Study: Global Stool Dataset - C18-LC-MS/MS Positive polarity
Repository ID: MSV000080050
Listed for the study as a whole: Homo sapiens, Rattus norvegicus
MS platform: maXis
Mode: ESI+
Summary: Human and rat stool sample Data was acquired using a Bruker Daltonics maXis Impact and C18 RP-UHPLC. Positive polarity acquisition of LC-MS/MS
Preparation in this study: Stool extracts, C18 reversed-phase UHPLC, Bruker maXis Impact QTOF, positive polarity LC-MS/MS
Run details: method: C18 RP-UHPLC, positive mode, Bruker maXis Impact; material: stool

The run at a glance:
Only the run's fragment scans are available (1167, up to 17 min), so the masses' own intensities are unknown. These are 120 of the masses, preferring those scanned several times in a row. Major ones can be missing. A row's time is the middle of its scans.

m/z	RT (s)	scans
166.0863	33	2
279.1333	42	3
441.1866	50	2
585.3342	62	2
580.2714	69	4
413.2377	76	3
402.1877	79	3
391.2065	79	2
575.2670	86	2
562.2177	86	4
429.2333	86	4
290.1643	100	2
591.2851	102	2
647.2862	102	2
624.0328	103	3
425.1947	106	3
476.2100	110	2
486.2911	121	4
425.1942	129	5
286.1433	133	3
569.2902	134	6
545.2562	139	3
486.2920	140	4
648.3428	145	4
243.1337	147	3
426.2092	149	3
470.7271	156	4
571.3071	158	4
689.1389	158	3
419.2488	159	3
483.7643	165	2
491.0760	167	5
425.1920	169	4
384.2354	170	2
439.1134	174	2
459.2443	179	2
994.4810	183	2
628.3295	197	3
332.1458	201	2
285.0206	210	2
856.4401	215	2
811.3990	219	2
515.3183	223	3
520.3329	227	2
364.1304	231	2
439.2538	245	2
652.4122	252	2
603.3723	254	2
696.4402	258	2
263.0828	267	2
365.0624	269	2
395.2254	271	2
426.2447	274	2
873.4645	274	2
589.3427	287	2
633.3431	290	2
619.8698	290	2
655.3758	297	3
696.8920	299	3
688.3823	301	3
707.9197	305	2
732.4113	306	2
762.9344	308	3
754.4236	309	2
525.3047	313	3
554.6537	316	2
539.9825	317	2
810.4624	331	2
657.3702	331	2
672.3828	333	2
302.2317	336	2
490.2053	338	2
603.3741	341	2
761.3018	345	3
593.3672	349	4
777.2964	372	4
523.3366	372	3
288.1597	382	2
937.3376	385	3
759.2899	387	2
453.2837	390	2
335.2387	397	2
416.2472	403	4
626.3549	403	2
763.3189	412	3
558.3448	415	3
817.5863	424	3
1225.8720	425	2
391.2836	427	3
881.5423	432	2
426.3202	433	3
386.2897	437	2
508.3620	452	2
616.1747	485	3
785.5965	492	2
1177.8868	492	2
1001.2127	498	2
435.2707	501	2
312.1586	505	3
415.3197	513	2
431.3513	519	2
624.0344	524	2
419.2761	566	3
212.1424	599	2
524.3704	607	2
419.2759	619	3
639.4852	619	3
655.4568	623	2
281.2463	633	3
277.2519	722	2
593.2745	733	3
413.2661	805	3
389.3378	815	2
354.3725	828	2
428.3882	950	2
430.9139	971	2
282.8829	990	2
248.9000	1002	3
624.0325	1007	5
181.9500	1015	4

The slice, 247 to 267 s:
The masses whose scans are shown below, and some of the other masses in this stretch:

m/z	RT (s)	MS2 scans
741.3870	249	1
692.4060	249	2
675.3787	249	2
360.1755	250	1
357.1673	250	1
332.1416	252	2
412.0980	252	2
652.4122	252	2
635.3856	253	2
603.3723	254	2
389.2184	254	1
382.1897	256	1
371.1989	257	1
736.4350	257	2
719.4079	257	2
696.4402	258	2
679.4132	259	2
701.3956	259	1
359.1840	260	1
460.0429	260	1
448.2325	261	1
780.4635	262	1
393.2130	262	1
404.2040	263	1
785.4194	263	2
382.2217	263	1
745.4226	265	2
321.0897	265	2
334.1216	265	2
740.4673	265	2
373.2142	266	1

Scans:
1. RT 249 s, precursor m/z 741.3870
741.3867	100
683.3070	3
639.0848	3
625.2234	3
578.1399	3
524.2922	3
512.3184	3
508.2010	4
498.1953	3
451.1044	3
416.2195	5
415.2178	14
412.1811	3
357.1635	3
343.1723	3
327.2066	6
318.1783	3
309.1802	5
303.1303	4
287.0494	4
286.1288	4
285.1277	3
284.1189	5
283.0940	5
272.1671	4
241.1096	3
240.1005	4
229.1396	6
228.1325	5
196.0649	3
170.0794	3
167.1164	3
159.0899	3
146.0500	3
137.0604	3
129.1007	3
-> Level 4: C40H49FN8O5 | [M+H]+.
Assigned peaks:
m/z 229.1396 C8H17N6O2+
m/z 241.1096 C10H14FN4O2+
m/z 318.1783 C12H24N5O5+
m/z 343.1723 C13H23N6O5+
m/z 451.1044 C25H15N4O5+
m/z 498.1953 C28H25FN5O3+
m/z 508.2010 C31H27FN3O3+
m/z 683.3070 C36H40FN8O5+ (C4H10 lost)
m/z 741.3867 C40H50FN8O5+ (precursor)

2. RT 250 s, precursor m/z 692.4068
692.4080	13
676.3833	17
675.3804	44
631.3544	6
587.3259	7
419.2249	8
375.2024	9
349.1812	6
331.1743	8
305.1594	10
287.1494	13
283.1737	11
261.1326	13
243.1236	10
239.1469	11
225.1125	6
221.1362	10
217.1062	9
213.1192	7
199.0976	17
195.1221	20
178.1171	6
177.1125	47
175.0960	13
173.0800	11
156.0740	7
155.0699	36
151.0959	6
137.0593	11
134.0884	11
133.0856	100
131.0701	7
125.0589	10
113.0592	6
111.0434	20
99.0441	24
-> Ion formula probably C30H62NO16+. (p = 0.52).
Assigned peaks:
m/z 99.0441 C5H7O2+
m/z 111.0434 C6H7O2+
m/z 113.0592 C6H9O2+
m/z 125.0589 C7H9O2+
m/z 131.0701 C6H11O3+
m/z 133.0856 C6H13O3+
m/z 137.0593 C8H9O2+
m/z 151.0959 C6H15O4+
m/z 155.0699 C8H11O3+
m/z 173.0800 C8H13O4+
m/z 175.0960 C8H15O4+
m/z 177.1125 C8H17O4+
m/z 195.1221 C8H19O5+
m/z 217.1062 C10H17O5+
m/z 225.1125 C12H17O4+
m/z 261.1326 C12H21O6+
m/z 283.1737 C12H27O7+
m/z 287.1494 C14H23O6+
m/z 305.1594 C14H25O7+
m/z 331.1743 C16H27O7+
m/z 587.3259 C26H51O14+
m/z 631.3544 C28H55O15+ (C2H7NO lost)
m/z 675.3804 C30H59O16+ (NH3 lost)
m/z 692.4080 C30H62NO16+ (precursor)

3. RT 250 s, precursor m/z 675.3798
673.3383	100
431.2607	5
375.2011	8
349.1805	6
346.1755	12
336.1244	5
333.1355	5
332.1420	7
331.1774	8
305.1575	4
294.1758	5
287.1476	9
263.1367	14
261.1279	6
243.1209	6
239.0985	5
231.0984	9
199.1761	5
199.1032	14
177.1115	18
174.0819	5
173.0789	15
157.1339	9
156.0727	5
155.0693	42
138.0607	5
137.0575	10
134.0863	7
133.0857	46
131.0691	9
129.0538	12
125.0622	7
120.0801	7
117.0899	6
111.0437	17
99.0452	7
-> Likely formula C30H58O16 ([M+H]+, ion C30H59O16+). A better scan would help confirm this. (p = 0.80).
Assigned peaks:
m/z 111.0437 C6H7O2+
m/z 117.0899 C6H13O2+
m/z 129.0538 C6H9O3+
m/z 131.0691 C6H11O3+
m/z 133.0857 C6H13O3+
m/z 155.0693 C8H11O3+
m/z 177.1115 C8H17O4+
m/z 243.1209 C12H19O5+
m/z 261.1279 C19H17O+
m/z 287.1476 C14H23O6+
m/z 305.1575 C14H25O7+
m/z 346.1755 C20H26O5+•
m/z 349.1805 C23H25O3+
Candidates for C30H58O16 [M+H]+, with the chance of each:
O=C(CCCCC(=O)OCCOCCOCCOCCOCCOCCO)OCCOCCOCCOCCOCCOCCO (in silico) (0.05)
O=C(O)CCCCC(=O)OCCOCCOCCOCCOCCOCCOCCOCCOCCOCCOCCOCCO (0.03)
OCCOCCOCCOCCOCCOCCOC1COC2C(OCCOCCOCCOCCOCCOCCO)COC12 (in silico) (0.03)
something else (0.89)

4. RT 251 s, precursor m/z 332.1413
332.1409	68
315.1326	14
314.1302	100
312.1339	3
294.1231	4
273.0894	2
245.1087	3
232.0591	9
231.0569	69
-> Ion formula C17H19FN3O3+; adduct and structure open. (p = 1.00). Likely class: Quinolines and derivatives.
Assigned peaks:
m/z 231.0569 C12H8FN2O2+
m/z 314.1302 C17H17FN3O2+ (H2O lost)
m/z 332.1409 C17H19FN3O3+ (precursor)

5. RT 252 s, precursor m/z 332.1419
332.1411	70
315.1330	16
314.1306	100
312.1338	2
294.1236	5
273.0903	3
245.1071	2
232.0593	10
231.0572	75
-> Ion formula C17H19FN3O3+; adduct and structure open. (p = 1.00). Likely class: Quinolines and derivatives.
Assigned peaks:
m/z 231.0572 C12H8FN2O2+
m/z 314.1306 C17H17FN3O2+ (H2O lost)
m/z 332.1411 C17H19FN3O3+ (precursor)

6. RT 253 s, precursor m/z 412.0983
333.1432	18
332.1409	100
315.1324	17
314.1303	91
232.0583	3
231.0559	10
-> Tentatively sulfociprofloxacin, O=C(O)c1cn(C2CC2)c2cc(N3CCN(S(=O)(=O)O)CC3)c(F)cc2c1=O (C17H18FN3O6S, [M+H]+). (p = 0.69). Likely class: Quinolines and derivatives.
Assigned peaks:
m/z 314.1303 C17H17FN3O2+ (H2O4S lost)
m/z 332.1409 C17H19FN3O3+ (SO3 lost)
Candidates for C17H18FN3O6S [M+H]+, with the chance of each:
sulfociprofloxacin, O=C(O)c1cn(C2CC2)c2cc(N3CCN(S(=O)(=O)O)CC3)c(F)cc2c1=O (0.69)
something else (0.31)

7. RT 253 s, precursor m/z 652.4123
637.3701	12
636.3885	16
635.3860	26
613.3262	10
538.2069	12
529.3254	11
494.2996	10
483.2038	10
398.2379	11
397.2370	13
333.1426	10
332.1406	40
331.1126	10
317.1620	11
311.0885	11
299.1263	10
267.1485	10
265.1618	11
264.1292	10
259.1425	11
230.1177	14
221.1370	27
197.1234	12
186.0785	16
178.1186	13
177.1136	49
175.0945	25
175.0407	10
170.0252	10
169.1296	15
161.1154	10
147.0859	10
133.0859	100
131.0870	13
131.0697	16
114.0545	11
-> Ion formula probably C28H62NO15+.

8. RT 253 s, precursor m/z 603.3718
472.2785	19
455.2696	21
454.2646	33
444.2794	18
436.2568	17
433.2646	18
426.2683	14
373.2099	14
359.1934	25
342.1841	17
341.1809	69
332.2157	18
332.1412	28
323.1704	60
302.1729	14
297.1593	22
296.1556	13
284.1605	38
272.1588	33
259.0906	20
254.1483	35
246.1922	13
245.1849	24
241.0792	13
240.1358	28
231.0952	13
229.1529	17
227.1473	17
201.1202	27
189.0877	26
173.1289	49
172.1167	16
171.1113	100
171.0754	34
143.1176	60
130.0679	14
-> Likely formula C27H50N6O9 ([M+H]+, ion C27H51N6O9+). (p = 0.94).
Assigned peaks:
m/z 143.1176 C7H15N2O+
m/z 171.0754 C7H11N2O3+
m/z 173.1289 C8H17N2O2+
m/z 189.0877 C8H9N6+
m/z 231.0952 C7H13N5O4+•
m/z 245.1849 C12H25N2O3+
m/z 246.1922 C10H24N5O2+
m/z 284.1605 C13H22N3O4+
m/z 296.1556 C9H22N5O6+
m/z 297.1593 C18H21N2O2+
m/z 332.1412 C8H22N5O9+
m/z 373.2099 C18H31NO7+•
m/z 433.2646 C19H37N4O7+
m/z 436.2568 C23H36N2O6+•
m/z 444.2794 C20H38N5O6+
m/z 454.2646 C21H36N5O6+
m/z 455.2696 C18H39N4O9+
m/z 472.2785 C26H38N3O5+

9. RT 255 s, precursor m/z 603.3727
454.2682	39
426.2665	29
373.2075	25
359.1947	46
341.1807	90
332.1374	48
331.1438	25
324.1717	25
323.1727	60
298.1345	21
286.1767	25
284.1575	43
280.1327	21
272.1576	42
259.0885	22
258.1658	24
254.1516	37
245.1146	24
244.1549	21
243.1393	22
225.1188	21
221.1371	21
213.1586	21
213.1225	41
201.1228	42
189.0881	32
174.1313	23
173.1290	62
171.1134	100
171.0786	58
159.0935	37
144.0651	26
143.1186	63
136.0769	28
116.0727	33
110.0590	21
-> Ion formula probably C27H51N6O9+. A better scan would help confirm this. (p = 0.69).
Assigned peaks:
m/z 110.0590 C6H8NO+
m/z 144.0651 C6H10NO3+
m/z 171.0786 C10H9N3+•
m/z 171.1134 C8H15N2O2+
m/z 173.1290 C8H17N2O2+
m/z 189.0881 C8H9N6+
m/z 201.1228 C9H17N2O3+
m/z 213.1225 C10H17N2O3+
m/z 213.1586 C11H21N2O2+
m/z 221.1371 C10H21O5+
m/z 225.1188 C6H17N4O5+
m/z 245.1146 C11H13N6O+
m/z 259.0885 C5H15N4O8+
m/z 272.1576 C10H20N6O3+•
m/z 280.1327 C18H18NO2+
m/z 359.1947 C17H29NO7+•
m/z 373.2075 C16H29N4O6+
m/z 454.2682 C26H36N3O4+

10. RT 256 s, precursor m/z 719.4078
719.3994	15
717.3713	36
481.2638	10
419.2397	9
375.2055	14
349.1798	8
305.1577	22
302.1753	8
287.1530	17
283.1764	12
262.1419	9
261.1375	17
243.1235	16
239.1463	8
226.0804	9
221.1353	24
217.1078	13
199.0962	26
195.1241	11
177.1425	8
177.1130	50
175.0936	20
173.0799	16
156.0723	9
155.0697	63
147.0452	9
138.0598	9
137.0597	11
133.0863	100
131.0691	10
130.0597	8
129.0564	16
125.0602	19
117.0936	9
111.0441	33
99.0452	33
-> Fragments with one fitting formula: 133.0863 C6H13O3+, 125.0602 C7H9O2+, 111.0441 C6H7O2+. Commonly read as 133.0863 (polyethylene glycol unit), though other structures fit. Formula: undetermined. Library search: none.

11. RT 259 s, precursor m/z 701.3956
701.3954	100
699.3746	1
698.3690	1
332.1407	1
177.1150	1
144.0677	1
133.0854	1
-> Ion formula probably C30H62NaO16+. This ion alone may not settle the call.

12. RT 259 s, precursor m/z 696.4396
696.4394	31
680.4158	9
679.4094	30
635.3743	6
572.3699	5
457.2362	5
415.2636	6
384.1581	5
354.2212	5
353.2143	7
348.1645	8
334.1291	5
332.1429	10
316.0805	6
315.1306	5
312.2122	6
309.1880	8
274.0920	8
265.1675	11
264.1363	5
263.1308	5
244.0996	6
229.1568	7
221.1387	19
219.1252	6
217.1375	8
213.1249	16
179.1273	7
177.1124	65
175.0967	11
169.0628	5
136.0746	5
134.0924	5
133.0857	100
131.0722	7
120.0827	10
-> [M+NH4]+ of C30H62O16, probably HO-PEG15-OH, OCCOCCOCCOCCOCCOCCOCCOCCOCCOCCOCCOCCOCCOCCOCCO. (p = 0.85).
Assigned peaks:
m/z 133.0857 C6H13O3+ (*CCOCCOCCO)
m/z 175.0967 C8H15O4+
m/z 177.1124 C8H17O4+ (*CCOCCOCCOCCO)
m/z 179.1273 C8H19O4+ (*CCOCCOCCOCCO)
m/z 221.1387 C10H21O5+ (*CCOCCOCCOCCOCCO)
m/z 264.1363 C18H18NO+
m/z 265.1675 C15H23NO3+•
m/z 274.0920 C11H16NO7+
m/z 334.1291 C17H20NO6+
m/z 348.1645 C15H26NO8+
m/z 353.2143 C16H33O8+ (*CCOCCOCCOCCOCCOCCOCCOCCO)
m/z 354.2212 C26H28N+
m/z 679.4094 C30H63O16+ (NH3 lost)
m/z 696.4394 C30H66NO16+ (precursor)
Candidates for C30H62O16 [M+NH4]+, with the chance of each:
HO-PEG15-OH, OCCOCCOCCOCCOCCOCCOCCOCCOCCOCCOCCOCCOCCOCCOCCO (0.85)
something else (0.15)

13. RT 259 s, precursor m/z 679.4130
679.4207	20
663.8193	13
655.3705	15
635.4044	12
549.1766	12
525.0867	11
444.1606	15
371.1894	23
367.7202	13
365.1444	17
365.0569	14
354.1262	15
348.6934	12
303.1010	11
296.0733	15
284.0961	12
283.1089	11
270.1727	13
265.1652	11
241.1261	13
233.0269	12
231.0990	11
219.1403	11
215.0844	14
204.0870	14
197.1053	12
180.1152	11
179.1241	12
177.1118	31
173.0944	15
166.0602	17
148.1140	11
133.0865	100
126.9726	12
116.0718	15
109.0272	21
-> Elutes with scan 12, and the two masses fit one molecule, C30H62O16, as [M+NH4]+ there and [M+H]+ here. That would make the ion C30H63O16+.

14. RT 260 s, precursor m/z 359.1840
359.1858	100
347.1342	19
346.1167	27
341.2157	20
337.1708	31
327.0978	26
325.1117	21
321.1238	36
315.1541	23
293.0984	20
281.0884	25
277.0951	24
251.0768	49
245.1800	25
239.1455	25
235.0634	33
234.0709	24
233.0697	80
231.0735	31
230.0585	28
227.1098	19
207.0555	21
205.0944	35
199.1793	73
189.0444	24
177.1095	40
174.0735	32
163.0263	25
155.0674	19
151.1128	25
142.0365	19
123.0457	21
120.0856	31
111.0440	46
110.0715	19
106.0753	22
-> Fragments with one fitting formula: 111.0440 C6H7O2+. Formula: undetermined. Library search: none.

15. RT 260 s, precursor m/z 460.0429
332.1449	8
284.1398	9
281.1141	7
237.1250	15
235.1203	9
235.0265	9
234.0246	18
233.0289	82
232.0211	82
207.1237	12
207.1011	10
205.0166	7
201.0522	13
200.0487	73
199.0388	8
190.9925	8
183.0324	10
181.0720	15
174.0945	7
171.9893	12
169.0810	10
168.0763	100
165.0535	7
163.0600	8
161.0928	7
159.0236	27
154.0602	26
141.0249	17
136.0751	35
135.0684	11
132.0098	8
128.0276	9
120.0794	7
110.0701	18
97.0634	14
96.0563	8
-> Fragments with one fitting formula: 168.0763 C7H10N3O2+, 154.0602 C6H8N3O2+. Formula: undetermined. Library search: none.

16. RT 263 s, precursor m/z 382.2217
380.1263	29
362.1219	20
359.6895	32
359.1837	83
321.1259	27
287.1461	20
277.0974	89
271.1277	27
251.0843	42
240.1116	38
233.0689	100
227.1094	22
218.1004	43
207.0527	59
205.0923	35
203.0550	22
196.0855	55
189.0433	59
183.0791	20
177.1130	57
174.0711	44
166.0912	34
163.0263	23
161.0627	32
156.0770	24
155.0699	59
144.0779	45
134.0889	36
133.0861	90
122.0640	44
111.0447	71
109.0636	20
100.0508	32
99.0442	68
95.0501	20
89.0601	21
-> Fragments with one fitting formula: 133.0861 C6H13O3+, 111.0447 C6H7O2+, 99.0442 C5H7O2+, 89.0601 C4H9O2+. Commonly read as 133.0861 (polyethylene glycol unit), 89.0601 (polyethylene glycol unit), though other structures fit. Formula: undetermined. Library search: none.

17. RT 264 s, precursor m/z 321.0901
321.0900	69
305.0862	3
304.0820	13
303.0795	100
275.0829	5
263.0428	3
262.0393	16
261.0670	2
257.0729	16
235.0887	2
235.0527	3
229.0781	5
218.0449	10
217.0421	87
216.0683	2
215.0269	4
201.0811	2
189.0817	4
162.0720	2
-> C15H17N2O4S+ fits the precursor's mass; [M+H]+ of C15H16N2O4S. Structure not assigned.
Assigned peaks:
m/z 215.0269 C11H7N2OS+
m/z 217.0421 C11H9N2OS+
m/z 229.0781 C13H13N2S+ (C2H4O4 lost)
m/z 257.0729 C14H13N2OS+ (CH2O2 + H2O lost)
m/z 262.0393 C12H10N2O3S+•
m/z 275.0829 C14H15N2O2S+ (CH2O2 lost)
m/z 303.0795 C15H15N2O3S+ (H2O lost)
m/z 321.0900 C15H17N2O4S+ (precursor)

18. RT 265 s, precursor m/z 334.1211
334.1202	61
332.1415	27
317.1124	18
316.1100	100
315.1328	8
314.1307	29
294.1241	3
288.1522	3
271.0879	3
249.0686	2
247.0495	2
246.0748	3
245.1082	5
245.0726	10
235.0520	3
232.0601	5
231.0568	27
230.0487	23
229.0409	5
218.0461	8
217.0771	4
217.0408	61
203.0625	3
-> Likely formula C16H16FN3O4 ([M+H]+, ion C16H17FN3O4+). (p = 0.97). Likely class: Quinolines and derivatives.
Assigned peaks:
m/z 217.0408 C11H6FN2O2+
m/z 229.0409 C12H6FN2O2+
m/z 230.0487 C12H7FN2O2+•
m/z 231.0568 C12H8FN2O2+
m/z 245.0726 C13H10FN2O2+ (C3H7NO2 lost)
m/z 245.1082 C14H14FN2O+ (C2H3NO3 lost)
m/z 316.1100 C16H15FN3O3+ (H2O lost)
m/z 334.1202 C16H17FN3O4+ (precursor)
Candidates for C16H16FN3O4 [M+H]+, with the chance of each:
O=CNCCNc1cc2c(cc1F)c(=O)c(C(=O)O)cn2C1CC1 (in silico) (0.17)
CC1COc2c(N3CC(N)C3)c(F)cc3c(=O)c(C(=O)O)cn1c23 (0.08)
something else (0.75)

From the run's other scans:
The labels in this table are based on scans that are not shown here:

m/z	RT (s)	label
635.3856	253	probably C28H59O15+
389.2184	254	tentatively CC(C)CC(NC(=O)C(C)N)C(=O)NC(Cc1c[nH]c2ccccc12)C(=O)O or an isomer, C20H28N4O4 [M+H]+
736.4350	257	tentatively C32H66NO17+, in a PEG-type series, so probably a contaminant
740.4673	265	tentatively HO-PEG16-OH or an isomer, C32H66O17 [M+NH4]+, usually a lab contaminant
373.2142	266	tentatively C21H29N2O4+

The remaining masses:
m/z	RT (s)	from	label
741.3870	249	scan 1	probably C40H49FN8O5 [M+H]+
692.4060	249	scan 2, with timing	probably [M+NH4]+ of the molecule that gives 675.3787 (C30H58O16)
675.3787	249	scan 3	probably C30H58O16 [M+H]+
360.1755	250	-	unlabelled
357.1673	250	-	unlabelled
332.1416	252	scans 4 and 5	C17H19FN3O3+
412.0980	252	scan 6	tentatively sulfociprofloxacin, C17H18FN3O6S [M+H]+
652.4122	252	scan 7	tentatively C28H62NO15+, in a PEG-type series, so probably a contaminant
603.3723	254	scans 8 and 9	probably C27H50N6O9 [M+H]+
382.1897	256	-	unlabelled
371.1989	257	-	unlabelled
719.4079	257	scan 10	unlabelled
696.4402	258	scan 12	likely HO-PEG15-OH, C30H62O16 [M+NH4]+, usually a lab contaminant
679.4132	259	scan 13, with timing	probably [M+H]+ of the molecule that gives 696.4402 (likely HO-PEG15-OH), usually a lab contaminant
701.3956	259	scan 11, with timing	probably [M+Na]+ of the molecule that gives 696.4402 (likely HO-PEG15-OH), usually a lab contaminant
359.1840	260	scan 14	unlabelled
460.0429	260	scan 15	unlabelled
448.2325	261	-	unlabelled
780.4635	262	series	likely a PEG-type polymer or detergent, in a series with steps of C2H4O
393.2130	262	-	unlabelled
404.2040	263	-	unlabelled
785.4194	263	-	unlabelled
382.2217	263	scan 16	unlabelled
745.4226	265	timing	probably [M+Na]+ of the molecule that gives 740.4673 (tentatively HO-PEG16-OH or an isomer), usually a lab contaminant
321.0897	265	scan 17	probably C15H16N2O4S [M+H]+
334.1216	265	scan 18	probably C16H16FN3O4 [M+H]+

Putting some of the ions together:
- At 249 s, 2 masses probably come from one molecule, C30H58O16: 675.3787 [M+H]+ and 692.4060 [M+NH4]+.
- At 258 s, 3 masses probably come from one molecule, likely HO-PEG15-OH (C30H62O16), usually a lab contaminant: 696.4402 [M+NH4]+, 679.4132 [M+H]+ and 701.3956 [M+Na]+.
- At 265 s, 2 masses probably come from one molecule, tentatively HO-PEG16-OH or an isomer (C32H66O17), usually a lab contaminant: 740.4673 [M+NH4]+ and 745.4226 [M+Na]+.